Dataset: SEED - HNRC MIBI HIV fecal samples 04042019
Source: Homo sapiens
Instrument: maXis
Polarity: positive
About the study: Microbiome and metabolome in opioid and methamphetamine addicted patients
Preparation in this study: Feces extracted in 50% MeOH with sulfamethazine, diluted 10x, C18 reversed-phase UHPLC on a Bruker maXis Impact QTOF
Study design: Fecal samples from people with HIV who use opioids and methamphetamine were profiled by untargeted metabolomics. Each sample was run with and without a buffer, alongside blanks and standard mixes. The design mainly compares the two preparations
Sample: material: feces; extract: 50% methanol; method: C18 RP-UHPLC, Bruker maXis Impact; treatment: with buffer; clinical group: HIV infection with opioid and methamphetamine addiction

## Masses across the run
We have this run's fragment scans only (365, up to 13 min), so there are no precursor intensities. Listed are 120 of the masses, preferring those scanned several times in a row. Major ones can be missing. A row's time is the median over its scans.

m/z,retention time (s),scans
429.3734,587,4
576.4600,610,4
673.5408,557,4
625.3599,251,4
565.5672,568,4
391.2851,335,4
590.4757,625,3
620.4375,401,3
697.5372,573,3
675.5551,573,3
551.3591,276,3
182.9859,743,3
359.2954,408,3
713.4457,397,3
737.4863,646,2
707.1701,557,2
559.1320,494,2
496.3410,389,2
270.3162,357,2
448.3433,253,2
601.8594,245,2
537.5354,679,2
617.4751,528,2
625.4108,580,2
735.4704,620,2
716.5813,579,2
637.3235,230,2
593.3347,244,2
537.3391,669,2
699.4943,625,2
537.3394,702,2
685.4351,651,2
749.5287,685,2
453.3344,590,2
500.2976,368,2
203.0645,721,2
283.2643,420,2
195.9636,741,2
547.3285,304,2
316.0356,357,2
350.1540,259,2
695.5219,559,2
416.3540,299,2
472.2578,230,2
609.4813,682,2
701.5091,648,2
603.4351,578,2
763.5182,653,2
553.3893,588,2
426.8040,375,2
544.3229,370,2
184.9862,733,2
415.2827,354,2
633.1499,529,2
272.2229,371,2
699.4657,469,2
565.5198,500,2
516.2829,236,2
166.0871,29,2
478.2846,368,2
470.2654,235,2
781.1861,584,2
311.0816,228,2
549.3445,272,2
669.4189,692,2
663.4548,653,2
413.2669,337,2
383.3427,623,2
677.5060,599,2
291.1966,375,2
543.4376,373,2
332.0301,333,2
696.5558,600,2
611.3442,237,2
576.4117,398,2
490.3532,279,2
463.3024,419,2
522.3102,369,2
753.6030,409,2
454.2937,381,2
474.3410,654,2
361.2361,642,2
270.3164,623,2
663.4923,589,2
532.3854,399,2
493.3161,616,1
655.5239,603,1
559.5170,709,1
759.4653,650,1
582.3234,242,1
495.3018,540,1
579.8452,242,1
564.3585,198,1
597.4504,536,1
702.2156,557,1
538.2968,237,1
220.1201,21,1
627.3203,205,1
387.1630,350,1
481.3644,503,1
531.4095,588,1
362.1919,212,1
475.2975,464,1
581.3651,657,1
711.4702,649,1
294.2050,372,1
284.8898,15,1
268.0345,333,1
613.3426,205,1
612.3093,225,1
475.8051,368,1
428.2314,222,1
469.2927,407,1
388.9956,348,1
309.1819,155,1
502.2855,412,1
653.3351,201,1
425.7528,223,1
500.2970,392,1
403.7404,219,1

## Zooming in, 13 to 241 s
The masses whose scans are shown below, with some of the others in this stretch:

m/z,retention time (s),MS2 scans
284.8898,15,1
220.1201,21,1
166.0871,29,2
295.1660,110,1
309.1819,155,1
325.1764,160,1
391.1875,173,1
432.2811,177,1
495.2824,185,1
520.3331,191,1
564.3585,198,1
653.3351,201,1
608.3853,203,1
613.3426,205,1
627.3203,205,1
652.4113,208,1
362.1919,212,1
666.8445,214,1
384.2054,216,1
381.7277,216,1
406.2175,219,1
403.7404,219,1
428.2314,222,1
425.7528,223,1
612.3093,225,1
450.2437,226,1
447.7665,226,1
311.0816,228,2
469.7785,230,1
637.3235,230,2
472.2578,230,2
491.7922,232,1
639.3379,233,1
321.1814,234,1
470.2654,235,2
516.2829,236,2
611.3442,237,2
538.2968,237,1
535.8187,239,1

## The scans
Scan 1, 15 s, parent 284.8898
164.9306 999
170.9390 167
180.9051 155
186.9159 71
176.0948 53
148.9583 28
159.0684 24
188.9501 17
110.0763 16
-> Likely inorganic or metal-containing ion. Estimated probability 0.65.

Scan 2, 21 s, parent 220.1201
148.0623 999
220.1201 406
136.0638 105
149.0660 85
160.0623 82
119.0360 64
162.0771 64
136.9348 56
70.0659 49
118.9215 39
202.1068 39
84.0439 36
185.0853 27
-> [M+H]+ of C10H13N5O, probably Zeatin, CC(=CCNc1nc[nH]c2ncnc1-2)CO. Estimated probability 0.83. Likely class: Imidazopyrimidines.
Peak formulas, by exact mass:
  m/z 220.1201 precursor
  m/z 160.0623 C7H6N5+
  m/z 148.0623 C6H6N5+
  m/z 136.0638 C7H8N2O+•
  m/z 119.0360 C5H3N4+
  m/z 70.0659 C4H8N+
Ranked candidates for C10H13N5O [M+H]+:
  Zeatin, CC(=CCNc1nc[nH]c2ncnc1-2)CO, p=83%
  3-ethyl-1-(7H-purin-6-yl)azetidin-3-ol, CCC1(O)CN(c2ncnc3nc[nH]c23)C1, p=5%
  none of these, p=12%

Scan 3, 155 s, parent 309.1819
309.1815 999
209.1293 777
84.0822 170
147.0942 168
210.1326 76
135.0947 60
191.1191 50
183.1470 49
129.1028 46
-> Ranked ion formulas (unconfirmed): C16H25N2O4+ 0.26. Fragments with one fitting formula: 129.1028 C6H13N2O+.

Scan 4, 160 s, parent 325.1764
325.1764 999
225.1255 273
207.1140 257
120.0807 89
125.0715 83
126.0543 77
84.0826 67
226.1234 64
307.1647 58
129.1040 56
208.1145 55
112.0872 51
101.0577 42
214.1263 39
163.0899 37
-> Best ion formula, uncertain: C16H25N2O5+. A better scan would help confirm this.

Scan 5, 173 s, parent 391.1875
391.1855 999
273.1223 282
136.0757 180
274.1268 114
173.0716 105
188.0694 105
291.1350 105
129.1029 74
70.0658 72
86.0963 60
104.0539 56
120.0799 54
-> Fragments with one fitting formula: 129.1029 C6H13N2O+, 70.0658 C4H8N+. Possible markers: 70.0658 (proline immonium).

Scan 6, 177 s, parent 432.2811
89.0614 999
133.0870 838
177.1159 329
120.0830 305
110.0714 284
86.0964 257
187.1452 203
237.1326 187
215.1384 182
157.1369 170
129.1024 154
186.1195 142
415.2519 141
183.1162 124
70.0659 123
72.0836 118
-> Best ion formula, uncertain: C18H42NO10+. A better scan would help confirm this.

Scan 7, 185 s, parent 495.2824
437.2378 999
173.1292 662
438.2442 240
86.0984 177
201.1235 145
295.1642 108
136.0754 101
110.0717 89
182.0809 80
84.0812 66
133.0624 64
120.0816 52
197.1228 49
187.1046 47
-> Composition C24H39N4O7+; not identified further. A better scan would help confirm this.

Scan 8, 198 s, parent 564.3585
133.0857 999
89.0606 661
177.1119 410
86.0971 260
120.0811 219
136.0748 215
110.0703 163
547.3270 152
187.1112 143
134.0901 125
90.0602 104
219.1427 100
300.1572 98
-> Composition C24H54NO13+; not identified further. A better scan would help confirm this. Estimated probability 0.95.
Peak formulas, by exact mass:
  m/z 133.0857 C6H13O3+
  m/z 89.0606 C4H9O2+

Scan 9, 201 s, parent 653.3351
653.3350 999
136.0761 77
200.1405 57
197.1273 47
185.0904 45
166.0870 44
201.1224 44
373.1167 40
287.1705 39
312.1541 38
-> Best ion formula, uncertain: C28H54NaO15+. This ion alone may not settle the call.

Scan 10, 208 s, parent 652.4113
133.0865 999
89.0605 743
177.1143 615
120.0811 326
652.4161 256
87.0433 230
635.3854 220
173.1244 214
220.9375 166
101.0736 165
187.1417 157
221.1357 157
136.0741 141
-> Best ion formula, uncertain: C28H62NO15+. A better scan would help confirm this. Estimated probability 0.75.
Peak formulas, by exact mass:
  m/z 652.4161 precursor
  m/z 133.0865 C6H13O3+
  m/z 89.0605 C4H9O2+

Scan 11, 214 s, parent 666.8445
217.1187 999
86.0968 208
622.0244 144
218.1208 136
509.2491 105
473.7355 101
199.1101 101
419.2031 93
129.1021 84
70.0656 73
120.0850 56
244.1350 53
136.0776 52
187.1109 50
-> Fragments with one fitting formula: 86.0968 C5H12N+, 70.0656 C4H8N+. Possible markers: 86.0968 (leucine or isoleucine immonium).

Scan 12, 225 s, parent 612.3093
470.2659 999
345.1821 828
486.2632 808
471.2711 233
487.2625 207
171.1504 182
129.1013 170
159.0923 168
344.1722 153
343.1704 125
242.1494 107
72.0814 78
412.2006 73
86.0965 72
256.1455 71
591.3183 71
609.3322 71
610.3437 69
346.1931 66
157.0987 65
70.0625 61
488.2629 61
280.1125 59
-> Fragments with one fitting formula: 171.1504 C9H19N2O+, 159.0923 C10H11N2+, 86.0965 C5H12N+, 72.0814 C4H10N+. Possible markers: 159.0923 (tryptophan immonium).

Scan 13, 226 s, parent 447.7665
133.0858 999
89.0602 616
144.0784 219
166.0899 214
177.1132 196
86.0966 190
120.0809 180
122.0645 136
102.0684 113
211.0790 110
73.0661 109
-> Fragments with one fitting formula: 120.0809 C8H10N+, 89.0602 C4H9O2+, 86.0966 C5H12N+. Possible markers: 120.0809 (phenylalanine immonium), 89.0602 (polyethylene glycol unit), 86.0966 (leucine or isoleucine immonium).

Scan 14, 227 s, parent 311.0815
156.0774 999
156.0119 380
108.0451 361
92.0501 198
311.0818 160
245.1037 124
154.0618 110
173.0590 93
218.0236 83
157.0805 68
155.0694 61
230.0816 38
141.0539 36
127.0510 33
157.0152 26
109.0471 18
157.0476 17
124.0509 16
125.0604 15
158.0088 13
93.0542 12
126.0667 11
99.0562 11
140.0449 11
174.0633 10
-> [M+H]+ of C12H14N4O4S, probably Sulfadimethoxine, COc1cc(NS(=O)(=O)c2ccc(N)cc2)nc(OC)n1. Estimated probability 0.79. Likely class: Benzene and substituted derivatives.
Peak formulas, by exact mass:
  m/z 311.0818 precursor
  m/z 245.1037 C12H13N4O2+
  m/z 218.0236 C6H8N3O4S+
  m/z 156.0774 C6H10N3O2+
  m/z 156.0119 C6H6NO2S+
  m/z 154.0618 C6H8N3O2+
  m/z 108.0451 C6H6NO+
  m/z 92.0501 C6H6N+
Ranked candidates for C12H14N4O4S [M+H]+:
  Sulfadimethoxine, COc1cc(NS(=O)(=O)c2ccc(N)cc2)nc(OC)n1, p=79%
  sulphamoprine, COc1cc(OC)nc(NS(=O)(=O)c2ccc(N)cc2)n1, p=9%
  Sulfadoxine, COc1ncnc(NS(=O)(=O)c2ccc(N)cc2)c1OC, p=5%
  none of these, p=7%

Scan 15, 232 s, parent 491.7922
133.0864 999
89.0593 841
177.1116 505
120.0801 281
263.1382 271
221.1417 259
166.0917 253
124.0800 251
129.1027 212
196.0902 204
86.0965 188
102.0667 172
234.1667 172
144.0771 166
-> Fragments with one fitting formula: 144.0771 C5H10N3O2+, 133.0864 C6H13O3+, 129.1027 C6H13N2O+, 102.0667 C3H8N3O+, 86.0965 C5H12N+. Possible markers: 133.0864 (polyethylene glycol unit), 86.0965 (leucine or isoleucine immonium).

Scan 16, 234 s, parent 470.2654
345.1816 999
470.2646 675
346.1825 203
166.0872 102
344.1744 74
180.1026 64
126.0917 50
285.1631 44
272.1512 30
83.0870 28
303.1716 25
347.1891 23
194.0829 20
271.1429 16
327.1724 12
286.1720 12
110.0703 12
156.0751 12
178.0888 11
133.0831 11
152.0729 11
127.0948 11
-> Best ion formula, uncertain: C26H36N3O5+. May be an in-source fragment. Estimated probability 0.87.
Peak formulas, by exact mass:
  m/z 470.2646 precursor
  m/z 345.1816 C19H25N2O4+
  m/z 180.1026 C10H14NO2+
  m/z 166.0872 C9H12NO2+
  m/z 126.0917 C7H12NO+

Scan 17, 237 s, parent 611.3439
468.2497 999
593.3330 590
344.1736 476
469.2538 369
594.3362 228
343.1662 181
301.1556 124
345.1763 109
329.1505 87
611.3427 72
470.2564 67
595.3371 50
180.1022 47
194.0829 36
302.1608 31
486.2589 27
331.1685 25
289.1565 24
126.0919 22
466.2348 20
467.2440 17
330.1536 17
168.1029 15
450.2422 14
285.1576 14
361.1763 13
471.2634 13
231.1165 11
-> Ion C33H47N4O7+, likely [M+H]+ of C33H46N4O7; structure open.

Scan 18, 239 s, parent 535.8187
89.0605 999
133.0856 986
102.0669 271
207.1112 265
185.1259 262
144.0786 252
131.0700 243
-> Fragments with one fitting formula: 102.0669 C3H8N3O+, 89.0605 C4H9O2+. Possible markers: 89.0605 (polyethylene glycol unit).

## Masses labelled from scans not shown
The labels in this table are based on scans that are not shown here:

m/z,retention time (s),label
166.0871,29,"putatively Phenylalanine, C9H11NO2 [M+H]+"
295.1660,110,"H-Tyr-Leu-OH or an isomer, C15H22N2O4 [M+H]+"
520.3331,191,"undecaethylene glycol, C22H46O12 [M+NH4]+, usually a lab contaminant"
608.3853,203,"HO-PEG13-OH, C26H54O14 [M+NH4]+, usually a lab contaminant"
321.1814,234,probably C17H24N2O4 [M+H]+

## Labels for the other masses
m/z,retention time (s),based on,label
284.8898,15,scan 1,probably an inorganic or metal-containing ion
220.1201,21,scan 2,"likely Zeatin, C10H13N5O [M+H]+"
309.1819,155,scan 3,no label
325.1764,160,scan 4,tentatively C16H25N2O5+
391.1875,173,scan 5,no label
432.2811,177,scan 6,tentatively C18H42NO10+
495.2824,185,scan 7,probably C24H39N4O7+
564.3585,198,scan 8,probably C24H54NO13+
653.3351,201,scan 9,tentatively C28H54NaO15+
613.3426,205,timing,"probably [M+Na]+ of the molecule that gives 608.3853 (HO-PEG13-OH), usually a lab contaminant"
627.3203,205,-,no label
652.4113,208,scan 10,tentatively C28H62NO15+
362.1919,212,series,"likely a PEG-type polymer or detergent, in a series with steps of C2H4O"
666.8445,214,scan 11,no label
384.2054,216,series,"likely a PEG-type polymer or detergent, in a series with steps of C2H4O"
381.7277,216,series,"likely a PEG-type polymer or detergent, in a series with steps of C2H4O"
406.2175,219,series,"likely a PEG-type polymer or detergent, in a series with steps of C2H4O"
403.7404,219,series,"likely a PEG-type polymer or detergent, in a series with steps of C2H4O"
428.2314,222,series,"likely a PEG-type polymer or detergent, in a series with steps of C2H4O"
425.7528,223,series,"likely a PEG-type polymer or detergent, in a series with steps of C2H4O"
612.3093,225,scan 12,no label
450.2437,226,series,"likely a PEG-type polymer or detergent, in a series with steps of C2H4O"
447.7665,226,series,"likely a PEG-type polymer or detergent, in a series with steps of C2H4O"
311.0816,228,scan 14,"likely Sulfadimethoxine, C12H14N4O4S [M+H]+, often an added standard"
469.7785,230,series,"likely a PEG-type polymer or detergent, in a series with steps of C2H4O"
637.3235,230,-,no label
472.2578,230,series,"likely a PEG-type polymer or detergent, in a series with steps of C2H4O"
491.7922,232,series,"likely a PEG-type polymer or detergent, in a series with steps of C2H4O"
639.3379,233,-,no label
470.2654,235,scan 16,tentatively C26H36N3O5+
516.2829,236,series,"likely a PEG-type polymer or detergent, in a series with steps of C2H4O"
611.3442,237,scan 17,probably C33H46N4O7 [M+H]+
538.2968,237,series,"likely a PEG-type polymer or detergent, in a series with steps of C2H4O"
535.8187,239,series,"likely a PEG-type polymer or detergent, in a series with steps of C2H4O"

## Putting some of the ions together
- At 203 s, 2 masses probably come from one molecule, HO-PEG13-OH (C26H54O14), usually a lab contaminant: 608.3853 [M+NH4]+ and 613.3426 [M+Na]+.